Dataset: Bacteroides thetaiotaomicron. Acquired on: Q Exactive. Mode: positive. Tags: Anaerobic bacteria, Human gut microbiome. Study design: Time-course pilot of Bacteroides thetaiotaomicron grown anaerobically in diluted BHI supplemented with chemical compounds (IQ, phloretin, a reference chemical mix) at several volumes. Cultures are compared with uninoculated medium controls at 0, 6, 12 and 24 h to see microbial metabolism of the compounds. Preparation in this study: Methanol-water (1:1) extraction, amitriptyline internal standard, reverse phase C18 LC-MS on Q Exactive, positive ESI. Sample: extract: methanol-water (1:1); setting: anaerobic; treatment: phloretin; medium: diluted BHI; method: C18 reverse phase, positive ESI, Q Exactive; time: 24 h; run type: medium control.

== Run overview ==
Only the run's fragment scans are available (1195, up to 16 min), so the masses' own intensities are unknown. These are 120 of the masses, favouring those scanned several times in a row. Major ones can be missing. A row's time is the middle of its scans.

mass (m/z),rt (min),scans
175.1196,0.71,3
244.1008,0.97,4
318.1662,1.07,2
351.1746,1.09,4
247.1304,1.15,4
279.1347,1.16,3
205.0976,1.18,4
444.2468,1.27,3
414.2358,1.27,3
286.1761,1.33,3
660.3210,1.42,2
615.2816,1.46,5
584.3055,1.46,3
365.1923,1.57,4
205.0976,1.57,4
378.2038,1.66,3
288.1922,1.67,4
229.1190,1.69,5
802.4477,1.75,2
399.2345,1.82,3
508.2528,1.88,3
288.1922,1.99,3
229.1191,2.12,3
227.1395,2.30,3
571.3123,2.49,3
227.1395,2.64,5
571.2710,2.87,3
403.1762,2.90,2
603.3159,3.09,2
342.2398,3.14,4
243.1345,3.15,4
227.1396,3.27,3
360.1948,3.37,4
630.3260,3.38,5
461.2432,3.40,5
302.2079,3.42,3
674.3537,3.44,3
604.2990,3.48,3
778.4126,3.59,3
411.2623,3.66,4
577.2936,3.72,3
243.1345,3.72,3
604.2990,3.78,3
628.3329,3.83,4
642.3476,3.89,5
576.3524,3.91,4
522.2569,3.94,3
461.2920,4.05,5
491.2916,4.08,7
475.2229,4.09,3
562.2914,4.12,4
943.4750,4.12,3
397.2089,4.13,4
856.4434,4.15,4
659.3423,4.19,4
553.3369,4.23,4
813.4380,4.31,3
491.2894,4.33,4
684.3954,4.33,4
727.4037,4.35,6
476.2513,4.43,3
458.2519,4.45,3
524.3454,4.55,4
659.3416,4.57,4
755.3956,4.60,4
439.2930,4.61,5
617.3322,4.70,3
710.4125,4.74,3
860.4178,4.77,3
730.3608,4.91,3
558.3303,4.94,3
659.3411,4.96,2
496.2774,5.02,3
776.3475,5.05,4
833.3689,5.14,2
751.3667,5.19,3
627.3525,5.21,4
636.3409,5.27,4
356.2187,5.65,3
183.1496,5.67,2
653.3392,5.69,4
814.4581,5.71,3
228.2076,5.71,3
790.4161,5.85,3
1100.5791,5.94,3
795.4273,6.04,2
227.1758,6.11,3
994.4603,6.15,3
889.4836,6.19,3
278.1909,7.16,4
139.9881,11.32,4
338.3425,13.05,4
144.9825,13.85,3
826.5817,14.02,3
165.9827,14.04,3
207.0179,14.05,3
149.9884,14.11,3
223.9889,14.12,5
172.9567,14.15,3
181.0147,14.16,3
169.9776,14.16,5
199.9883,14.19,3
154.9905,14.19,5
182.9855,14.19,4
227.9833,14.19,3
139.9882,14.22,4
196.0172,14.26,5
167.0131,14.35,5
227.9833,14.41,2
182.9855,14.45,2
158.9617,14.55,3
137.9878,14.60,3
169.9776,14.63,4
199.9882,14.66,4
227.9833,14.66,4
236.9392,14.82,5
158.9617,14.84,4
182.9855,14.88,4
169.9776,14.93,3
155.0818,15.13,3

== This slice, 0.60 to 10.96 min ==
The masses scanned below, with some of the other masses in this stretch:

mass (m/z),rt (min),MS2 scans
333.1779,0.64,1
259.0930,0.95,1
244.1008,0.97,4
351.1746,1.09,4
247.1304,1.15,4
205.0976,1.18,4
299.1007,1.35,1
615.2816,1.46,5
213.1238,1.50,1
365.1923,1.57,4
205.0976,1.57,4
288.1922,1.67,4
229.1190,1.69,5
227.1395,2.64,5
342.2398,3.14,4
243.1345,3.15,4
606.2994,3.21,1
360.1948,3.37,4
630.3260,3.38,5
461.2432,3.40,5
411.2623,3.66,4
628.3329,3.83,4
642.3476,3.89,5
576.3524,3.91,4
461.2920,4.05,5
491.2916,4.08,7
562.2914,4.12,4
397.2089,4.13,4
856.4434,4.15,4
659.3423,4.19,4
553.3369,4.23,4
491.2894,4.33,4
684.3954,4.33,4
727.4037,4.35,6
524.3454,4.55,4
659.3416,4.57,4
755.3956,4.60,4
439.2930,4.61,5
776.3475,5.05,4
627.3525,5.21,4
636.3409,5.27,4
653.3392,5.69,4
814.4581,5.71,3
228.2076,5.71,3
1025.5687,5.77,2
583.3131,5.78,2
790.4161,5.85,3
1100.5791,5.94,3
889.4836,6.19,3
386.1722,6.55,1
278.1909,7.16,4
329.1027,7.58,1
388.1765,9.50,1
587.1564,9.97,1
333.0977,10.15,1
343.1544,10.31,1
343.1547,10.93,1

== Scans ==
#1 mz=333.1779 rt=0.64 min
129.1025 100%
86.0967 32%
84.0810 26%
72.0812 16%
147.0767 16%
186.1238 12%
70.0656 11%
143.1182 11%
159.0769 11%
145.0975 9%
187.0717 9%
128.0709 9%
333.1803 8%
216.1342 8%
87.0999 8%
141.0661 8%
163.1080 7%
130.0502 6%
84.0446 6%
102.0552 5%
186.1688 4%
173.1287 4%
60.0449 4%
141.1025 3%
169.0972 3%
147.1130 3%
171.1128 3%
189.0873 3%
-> Likely formula C13H24N4O6 ([M+H]+, ion C13H25N4O6+). Class: Polypeptides.
Peaks: m/z 70.0656 C4H8N+ | m/z 72.0812 C4H10N+ | m/z 84.0446 C4H6NO+ | m/z 84.0810 C5H10N+ | m/z 86.0967 C5H12N+ | m/z 102.0552 C4H8NO2+ | m/z 128.0709 C6H10NO2+ | m/z 129.1025 C6H13N2O+ | m/z 130.0502 C5H8NO3+ | m/z 141.0661 C6H9N2O2+ | m/z 143.1182 C7H15N2O+ | m/z 145.0975 C6H13N2O2+ | m/z 147.0767 C5H11N2O3+ | m/z 159.0769 C6H11N2O3+ | m/z 163.1080 C6H15N2O3+ | m/z 186.1238 C8H16N3O2+ | m/z 187.0717 C7H11N2O4+ | m/z 216.1342 C9H18N3O3+ | m/z 333.1803 C13H25N4O6+ precursor

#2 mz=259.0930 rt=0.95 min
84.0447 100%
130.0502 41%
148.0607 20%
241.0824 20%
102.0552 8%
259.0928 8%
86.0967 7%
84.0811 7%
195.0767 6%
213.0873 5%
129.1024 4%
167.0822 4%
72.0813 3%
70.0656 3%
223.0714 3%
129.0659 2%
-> Composition C10H15N2O6+; not identified further. Class: Carboxylic acids and derivatives.
Peaks: m/z 84.0447 C4H6NO+ | m/z 84.0811 C5H10N+ | m/z 86.0967 C5H12N+ | m/z 102.0552 C4H8NO2+ | m/z 130.0502 C5H8NO3+ | m/z 148.0607 C5H10NO4+ | m/z 195.0767 C9H11N2O3+ | m/z 213.0873 C9H13N2O4+ | m/z 241.0824 C10H13N2O5+ | m/z 259.0928 C10H15N2O6+ precursor

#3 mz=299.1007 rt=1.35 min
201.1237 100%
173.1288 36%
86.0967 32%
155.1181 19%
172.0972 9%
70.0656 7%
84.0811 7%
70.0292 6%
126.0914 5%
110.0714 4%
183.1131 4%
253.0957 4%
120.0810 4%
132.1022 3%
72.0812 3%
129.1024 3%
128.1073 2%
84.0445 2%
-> Likely formula C9H19N2O7P ([M+H]+, ion C9H20N2O7P+). Class: Carboxylic acids and derivatives.
Peaks: m/z 70.0292 C3H4NO+ | m/z 70.0656 C4H8N+ | m/z 84.0811 C5H10N+ | m/z 86.0967 C5H12N+ | m/z 126.0914 C7H12NO+ | m/z 155.1181 C8H15N2O+ | m/z 172.0972 C8H14NO3+ | m/z 173.1288 C8H17N2O2+ | m/z 201.1237 C9H17N2O3+

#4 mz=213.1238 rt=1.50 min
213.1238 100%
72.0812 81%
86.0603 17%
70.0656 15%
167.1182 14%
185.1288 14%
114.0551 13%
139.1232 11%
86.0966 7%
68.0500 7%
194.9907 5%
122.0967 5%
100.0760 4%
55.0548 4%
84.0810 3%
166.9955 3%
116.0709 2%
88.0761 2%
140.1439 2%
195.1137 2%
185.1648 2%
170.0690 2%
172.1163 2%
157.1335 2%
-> Composition C10H17N2O3+; not identified further. Class: Carboxylic acids and derivatives.
Peaks: m/z 55.0548 C4H7+ | m/z 68.0500 C4H6N+ | m/z 70.0656 C4H8N+ | m/z 72.0812 C4H10N+ | m/z 86.0603 C4H8NO+ | m/z 86.0966 C5H12N+ | m/z 100.0760 C5H10NO+ | m/z 114.0551 C5H8NO2+ | m/z 122.0967 C8H12N+ | m/z 139.1232 C8H15N2+ | m/z 167.1182 C9H15N2O+ | m/z 185.1288 C9H17N2O2+ | m/z 213.1238 C10H17N2O3+ precursor

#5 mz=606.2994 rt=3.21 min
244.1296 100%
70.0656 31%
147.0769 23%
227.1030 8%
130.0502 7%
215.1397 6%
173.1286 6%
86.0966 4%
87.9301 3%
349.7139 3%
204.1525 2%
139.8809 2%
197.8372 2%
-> Composition C25H44N5O12+; not identified further.
Peaks: m/z 70.0656 C4H8N+ | m/z 86.0966 C5H12N+ | m/z 130.0502 C5H8NO3+ | m/z 147.0769 C5H11N2O3+ | m/z 173.1286 C8H17N2O2+ | m/z 215.1397 C10H19N2O3+ | m/z 227.1030 C10H15N2O4+ | m/z 244.1296 C10H18N3O4+

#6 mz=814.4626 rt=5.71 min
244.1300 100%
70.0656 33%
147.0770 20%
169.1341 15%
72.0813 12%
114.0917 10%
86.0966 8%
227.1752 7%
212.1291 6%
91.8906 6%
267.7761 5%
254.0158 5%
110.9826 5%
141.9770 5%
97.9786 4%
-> By mass alone: 169.1341 C9H17N2O+, 147.0770 C5H11N2O3+, 114.0917 C6H12NO+, 86.0966 C5H12N+, 72.0813 C4H10N+, 70.0656 C4H8N+. Often a marker: 70.0656 (proline immonium); isomers are possible.

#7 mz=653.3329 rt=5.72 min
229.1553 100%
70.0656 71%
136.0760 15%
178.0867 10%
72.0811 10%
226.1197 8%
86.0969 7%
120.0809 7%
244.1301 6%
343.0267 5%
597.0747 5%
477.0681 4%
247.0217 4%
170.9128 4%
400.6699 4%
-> Best ion formula, uncertain: C30H49N6O8S+.
Peaks: m/z 70.0656 C4H8N+ | m/z 72.0811 C4H10N+ | m/z 86.0969 C5H12N+ | m/z 120.0809 C8H10N+ | m/z 136.0760 C8H10NO+ | m/z 178.0867 C10H12NO2+ | m/z 226.1197 C10H16N3O3+ | m/z 229.1553 C11H21N2O3+ | m/z 244.1301 C10H18N3O4+

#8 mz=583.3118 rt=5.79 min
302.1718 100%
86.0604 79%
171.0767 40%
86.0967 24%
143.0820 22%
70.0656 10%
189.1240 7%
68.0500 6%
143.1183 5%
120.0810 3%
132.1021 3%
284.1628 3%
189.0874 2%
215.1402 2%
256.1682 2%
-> Best ion formula, uncertain: C26H43N6O9+.
Peaks: m/z 68.0500 C4H6N+ | m/z 70.0656 C4H8N+ | m/z 86.0604 C4H8NO+ | m/z 86.0967 C5H12N+ | m/z 143.0820 C6H11N2O2+ | m/z 143.1183 C7H15N2O+ | m/z 171.0767 C7H11N2O3+ | m/z 189.1240 C8H17N2O3+ | m/z 302.1718 C13H24N3O5+

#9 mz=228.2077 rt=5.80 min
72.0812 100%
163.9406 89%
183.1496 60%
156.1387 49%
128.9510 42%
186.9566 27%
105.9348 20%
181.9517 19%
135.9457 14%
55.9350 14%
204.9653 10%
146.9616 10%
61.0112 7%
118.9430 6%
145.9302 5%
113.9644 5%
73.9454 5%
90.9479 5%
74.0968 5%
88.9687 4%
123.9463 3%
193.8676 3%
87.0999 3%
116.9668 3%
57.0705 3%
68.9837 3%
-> Best ion formula, uncertain: C12H26N3O+. A better scan would help confirm this. Much of the strong signal is not assigned to this ion.

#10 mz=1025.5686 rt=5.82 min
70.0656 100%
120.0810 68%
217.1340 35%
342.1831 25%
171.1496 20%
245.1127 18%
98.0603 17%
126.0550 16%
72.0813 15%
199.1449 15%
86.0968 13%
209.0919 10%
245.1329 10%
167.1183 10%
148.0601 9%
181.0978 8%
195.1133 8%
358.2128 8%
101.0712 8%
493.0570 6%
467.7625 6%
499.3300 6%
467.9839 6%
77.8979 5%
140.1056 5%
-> Best ion formula, uncertain: C50H77N10O13+.
Peaks: m/z 70.0656 C4H8N+ | m/z 72.0813 C4H10N+ | m/z 86.0968 C5H12N+ | m/z 98.0603 C5H8NO+ | m/z 101.0712 C4H9N2O+ | m/z 120.0810 C8H10N+ | m/z 126.0550 C6H8NO2+ | m/z 148.0601 C5H10NO4+ | m/z 167.1183 C9H15N2O+ | m/z 171.1496 C9H19N2O+ | m/z 181.0978 C9H13N2O2+ | m/z 195.1133 C10H15N2O2+ | m/z 199.1449 C10H19N2O2+ | m/z 209.0919 C10H13N2O3+ | m/z 217.1340 C13H17N2O+ | m/z 358.2128 C20H28N3O3+

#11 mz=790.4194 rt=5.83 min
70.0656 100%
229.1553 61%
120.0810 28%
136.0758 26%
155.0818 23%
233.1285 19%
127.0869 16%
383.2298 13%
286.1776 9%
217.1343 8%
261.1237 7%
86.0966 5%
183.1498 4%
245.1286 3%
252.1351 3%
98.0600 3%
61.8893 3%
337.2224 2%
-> [M+H]+ of C41H55N7O9; a weak lead is CCC(C)C(NC(=O)C1CCCN1C(=O)CNC(=O)C1CCCN1C(=O)C(Cc1ccccc1)NC(=O)C1CCCN1C(=O)C(N)Cc1ccc(O)cc1)C(=O)O or something close to it.
Peaks: m/z 70.0656 C4H8N+ | m/z 86.0966 C5H12N+ | m/z 120.0810 C8H10N+ | m/z 127.0869 C6H11N2O+ | m/z 136.0758 C8H10NO+ | m/z 155.0818 C7H11N2O2+ | m/z 183.1498 C10H19N2O+ | m/z 217.1343 C13H17N2O+ | m/z 229.1553 C11H21N2O3+ | m/z 233.1285 C13H17N2O2+ | m/z 261.1237 C14H17N2O3+ | m/z 383.2298 C18H31N4O5+

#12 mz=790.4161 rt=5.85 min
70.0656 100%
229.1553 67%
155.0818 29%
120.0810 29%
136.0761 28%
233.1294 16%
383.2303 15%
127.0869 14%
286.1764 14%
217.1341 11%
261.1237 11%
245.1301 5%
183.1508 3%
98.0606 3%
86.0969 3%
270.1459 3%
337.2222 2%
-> [M+H]+ of C41H55N7O9; a weak lead is CCC(C)C(NC(=O)C1CCCN1C(=O)CNC(=O)C1CCCN1C(=O)C(Cc1ccccc1)NC(=O)C1CCCN1C(=O)C(N)Cc1ccc(O)cc1)C(=O)O or something close to it.
Peaks: m/z 70.0656 C4H8N+ | m/z 120.0810 C8H10N+ | m/z 127.0869 C6H11N2O+ | m/z 136.0761 C8H10NO+ | m/z 155.0818 C7H11N2O2+ | m/z 217.1341 C13H17N2O+ | m/z 229.1553 C11H21N2O3+ | m/z 233.1294 C13H17N2O2+ | m/z 261.1237 C14H17N2O3+ | m/z 286.1764 C13H24N3O4+ | m/z 383.2303 C18H31N4O5+

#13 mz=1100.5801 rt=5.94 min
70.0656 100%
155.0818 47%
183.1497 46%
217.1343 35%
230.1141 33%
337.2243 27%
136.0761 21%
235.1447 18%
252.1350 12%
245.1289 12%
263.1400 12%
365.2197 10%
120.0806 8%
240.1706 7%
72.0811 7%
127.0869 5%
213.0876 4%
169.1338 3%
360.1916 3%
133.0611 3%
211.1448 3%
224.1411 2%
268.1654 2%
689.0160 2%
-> [M+H]+ of C55H77N11O13; a weak lead is CCC(C)C(NC(=O)C1CCCN1C(=O)CNC(=O)C1CCCN1C(=O)C(Cc1ccccc1)NC(=O)C1CCCN1C(=O)C(Cc1ccc(O)cc1)NC(=O)C(N)C(C)C)C(=O)N1CCCC1C(=O)NC(CC(N)=O)C(=O)O or something close to it.
Peaks: m/z 70.0656 C4H8N+ | m/z 72.0811 C4H10N+ | m/z 120.0806 C8H10N+ | m/z 127.0869 C6H11N2O+ | m/z 136.0761 C8H10NO+ | m/z 155.0818 C7H11N2O2+ | m/z 183.1497 C10H19N2O+ | m/z 213.0876 C9H13N2O4+ | m/z 217.1343 C13H17N2O+ | m/z 230.1141 C9H16N3O4+ | m/z 235.1447 C13H19N2O2+ | m/z 240.1706 C12H22N3O2+ | m/z 245.1289 C14H17N2O2+ | m/z 252.1350 C12H18N3O3+ | m/z 263.1400 C14H19N2O3+ | m/z 337.2243 C17H29N4O3+

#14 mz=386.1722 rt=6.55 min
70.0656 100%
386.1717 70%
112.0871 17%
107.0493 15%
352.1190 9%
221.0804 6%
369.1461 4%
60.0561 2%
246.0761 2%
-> Ion C20H24N3O5+; neutral C20H23N3O5, RDBE 11; structure open.
Peaks: m/z 70.0656 C4H8N+ | m/z 107.0493 C7H7O+ | m/z 112.0871 C5H10N3+ | m/z 221.0804 C12H13O4+ | m/z 369.1461 C20H21N2O5+ | m/z 386.1717 C20H24N3O5+ precursor

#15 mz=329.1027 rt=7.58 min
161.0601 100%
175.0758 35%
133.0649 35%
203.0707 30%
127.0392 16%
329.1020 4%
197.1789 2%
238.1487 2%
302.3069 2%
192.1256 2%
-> Composition C18H17O6+; not identified further.
Peaks: m/z 127.0392 C6H7O3+ | m/z 133.0649 C9H9O+ | m/z 161.0601 C10H9O2+ | m/z 175.0758 C11H11O2+ | m/z 203.0707 C12H11O3+ | m/z 329.1020 C18H17O6+ precursor

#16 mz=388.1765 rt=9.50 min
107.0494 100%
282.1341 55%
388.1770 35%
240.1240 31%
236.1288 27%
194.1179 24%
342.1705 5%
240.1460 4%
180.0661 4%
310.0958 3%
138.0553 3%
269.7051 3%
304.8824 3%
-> Likely formula C21H25NO6 ([M+H]+, ion C21H26NO6+).
Peaks: m/z 107.0494 C7H7O+ | m/z 180.0661 C9H10NO3+ | m/z 194.1179 C11H16NO2+ | m/z 236.1288 C13H18NO3+ | m/z 240.1240 C12H18NO4+ | m/z 282.1341 C14H20NO5+ | m/z 342.1705 C20H24NO4+ | m/z 388.1770 C21H26NO6+ precursor

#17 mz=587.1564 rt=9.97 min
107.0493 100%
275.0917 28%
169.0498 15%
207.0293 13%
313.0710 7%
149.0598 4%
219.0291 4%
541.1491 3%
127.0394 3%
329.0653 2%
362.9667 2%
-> Best ion formula, uncertain: C32H27O11+.
Peaks: m/z 107.0493 C7H7O+ | m/z 149.0598 C9H9O2+ | m/z 169.0498 C8H9O4+ | m/z 207.0293 C10H7O5+ | m/z 219.0291 C11H7O5+ | m/z 275.0917 C15H15O5+ | m/z 313.0710 C17H13O6+

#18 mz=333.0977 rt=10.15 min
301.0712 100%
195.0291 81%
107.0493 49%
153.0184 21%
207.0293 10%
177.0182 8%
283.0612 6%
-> Likely formula C17H16O7 ([M+H]+, ion C17H17O7+).
Peaks: m/z 107.0493 C7H7O+ | m/z 153.0184 C7H5O4+ | m/z 177.0182 C9H5O4+ | m/z 195.0291 C9H7O5+ | m/z 207.0293 C10H7O5+ | m/z 283.0612 C16H11O5+ | m/z 301.0712 C16H13O6+

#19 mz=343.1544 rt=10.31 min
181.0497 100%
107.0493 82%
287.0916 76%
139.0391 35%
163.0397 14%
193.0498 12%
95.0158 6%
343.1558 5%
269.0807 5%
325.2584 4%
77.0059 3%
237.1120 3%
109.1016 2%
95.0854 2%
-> Composition C20H23O5+; not identified further. Class: Linear 1,3-diarylpropanoids.
Peaks: m/z 107.0493 C7H7O+ | m/z 139.0391 C7H7O3+ | m/z 163.0397 C9H7O3+ | m/z 181.0497 C9H9O4+ | m/z 193.0498 C10H9O4+ | m/z 269.0807 C16H13O4+ | m/z 287.0916 C16H15O5+ | m/z 343.1558 C20H23O5+ precursor

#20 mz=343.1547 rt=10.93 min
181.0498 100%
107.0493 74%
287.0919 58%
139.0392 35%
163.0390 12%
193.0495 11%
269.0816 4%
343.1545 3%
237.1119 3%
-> Composition C20H23O5+; not identified further. Class: Linear 1,3-diarylpropanoids.
Peaks: m/z 107.0493 C7H7O+ | m/z 139.0392 C7H7O3+ | m/z 163.0390 C9H7O3+ | m/z 181.0498 C9H9O4+ | m/z 193.0495 C10H9O4+ | m/z 269.0816 C16H13O4+ | m/z 287.0919 C16H15O5+ | m/z 343.1545 C20H23O5+ precursor

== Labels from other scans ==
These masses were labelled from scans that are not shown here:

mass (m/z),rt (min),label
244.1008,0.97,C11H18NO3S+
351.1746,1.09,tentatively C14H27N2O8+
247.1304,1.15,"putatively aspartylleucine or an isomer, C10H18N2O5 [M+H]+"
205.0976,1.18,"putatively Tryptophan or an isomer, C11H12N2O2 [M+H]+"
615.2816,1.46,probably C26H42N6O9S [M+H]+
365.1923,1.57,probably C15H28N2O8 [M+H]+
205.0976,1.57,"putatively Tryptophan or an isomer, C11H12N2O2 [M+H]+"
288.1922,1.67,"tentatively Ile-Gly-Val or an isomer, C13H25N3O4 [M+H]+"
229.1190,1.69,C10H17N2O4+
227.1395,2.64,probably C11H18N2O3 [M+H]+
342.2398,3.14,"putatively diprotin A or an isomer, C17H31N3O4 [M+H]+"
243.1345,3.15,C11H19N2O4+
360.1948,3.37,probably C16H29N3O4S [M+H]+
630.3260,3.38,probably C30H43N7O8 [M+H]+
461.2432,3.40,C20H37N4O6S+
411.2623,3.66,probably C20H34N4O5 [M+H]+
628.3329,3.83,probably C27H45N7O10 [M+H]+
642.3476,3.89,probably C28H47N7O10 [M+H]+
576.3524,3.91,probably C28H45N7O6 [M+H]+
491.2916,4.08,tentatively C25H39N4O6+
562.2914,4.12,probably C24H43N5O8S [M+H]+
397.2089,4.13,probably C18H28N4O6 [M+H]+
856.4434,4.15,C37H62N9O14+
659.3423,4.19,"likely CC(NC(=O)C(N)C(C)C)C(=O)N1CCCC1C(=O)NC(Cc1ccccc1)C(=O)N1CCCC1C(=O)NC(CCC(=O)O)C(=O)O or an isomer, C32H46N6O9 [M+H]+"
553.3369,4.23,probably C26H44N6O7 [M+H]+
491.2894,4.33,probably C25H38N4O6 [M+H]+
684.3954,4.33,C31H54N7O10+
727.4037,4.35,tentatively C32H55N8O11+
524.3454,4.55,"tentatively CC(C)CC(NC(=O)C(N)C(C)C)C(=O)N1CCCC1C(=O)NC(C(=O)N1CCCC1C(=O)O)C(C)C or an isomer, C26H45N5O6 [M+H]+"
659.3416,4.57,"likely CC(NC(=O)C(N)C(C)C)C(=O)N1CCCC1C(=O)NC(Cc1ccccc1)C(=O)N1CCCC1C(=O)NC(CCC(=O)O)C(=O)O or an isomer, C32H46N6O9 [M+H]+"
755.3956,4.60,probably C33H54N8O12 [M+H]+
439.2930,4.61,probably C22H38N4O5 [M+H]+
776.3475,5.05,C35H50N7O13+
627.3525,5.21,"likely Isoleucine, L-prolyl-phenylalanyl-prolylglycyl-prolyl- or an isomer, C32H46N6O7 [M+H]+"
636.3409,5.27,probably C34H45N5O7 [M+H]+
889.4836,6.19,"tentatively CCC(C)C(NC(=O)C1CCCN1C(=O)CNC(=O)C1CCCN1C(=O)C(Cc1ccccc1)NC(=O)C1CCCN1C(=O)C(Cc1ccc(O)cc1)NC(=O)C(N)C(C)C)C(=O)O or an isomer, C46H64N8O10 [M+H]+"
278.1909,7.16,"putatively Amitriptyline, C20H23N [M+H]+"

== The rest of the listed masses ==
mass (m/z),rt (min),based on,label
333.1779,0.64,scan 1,probably C13H24N4O6 [M+H]+
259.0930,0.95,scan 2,C10H15N2O6+
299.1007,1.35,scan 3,probably C9H19N2O7P [M+H]+
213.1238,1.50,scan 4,C10H17N2O3+
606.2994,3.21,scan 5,C25H44N5O12+
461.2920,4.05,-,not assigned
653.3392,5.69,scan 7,tentatively C30H49N6O8S+
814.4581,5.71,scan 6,not assigned
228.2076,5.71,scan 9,tentatively C12H26N3O+ (the spectrum may be mixed)
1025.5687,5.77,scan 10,tentatively C50H77N10O13+
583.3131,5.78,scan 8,tentatively C26H43N6O9+
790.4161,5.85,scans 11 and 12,"tentatively CCC(C)C(NC(=O)C1CCCN1C(=O)CNC(=O)C1CCCN1C(=O)C(Cc1ccccc1)NC(=O)C1CCCN1C(=O)C(N)Cc1ccc(O)cc1)C(=O)O or an isomer, C41H55N7O9 [M+H]+"
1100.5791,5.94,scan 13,"tentatively CCC(C)C(NC(=O)C1CCCN1C(=O)CNC(=O)C1CCCN1C(=O)C(Cc1ccccc1)NC(=O)C1CCCN1C(=O)C(Cc1ccc(O)cc1)NC(=O)C(N)C(C)C)C(=O)N1CCCC1C(=O)NC(CC(N)=O)C(=O)O or an isomer, C55H77N11O13 [M+H]+"
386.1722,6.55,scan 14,C20H24N3O5+
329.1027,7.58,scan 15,C18H17O6+
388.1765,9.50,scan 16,probably C21H25NO6 [M+H]+
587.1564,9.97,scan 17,tentatively C32H27O11+
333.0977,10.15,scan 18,probably C17H16O7 [M+H]+
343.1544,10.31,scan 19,C20H23O5+
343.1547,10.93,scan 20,C20H23O5+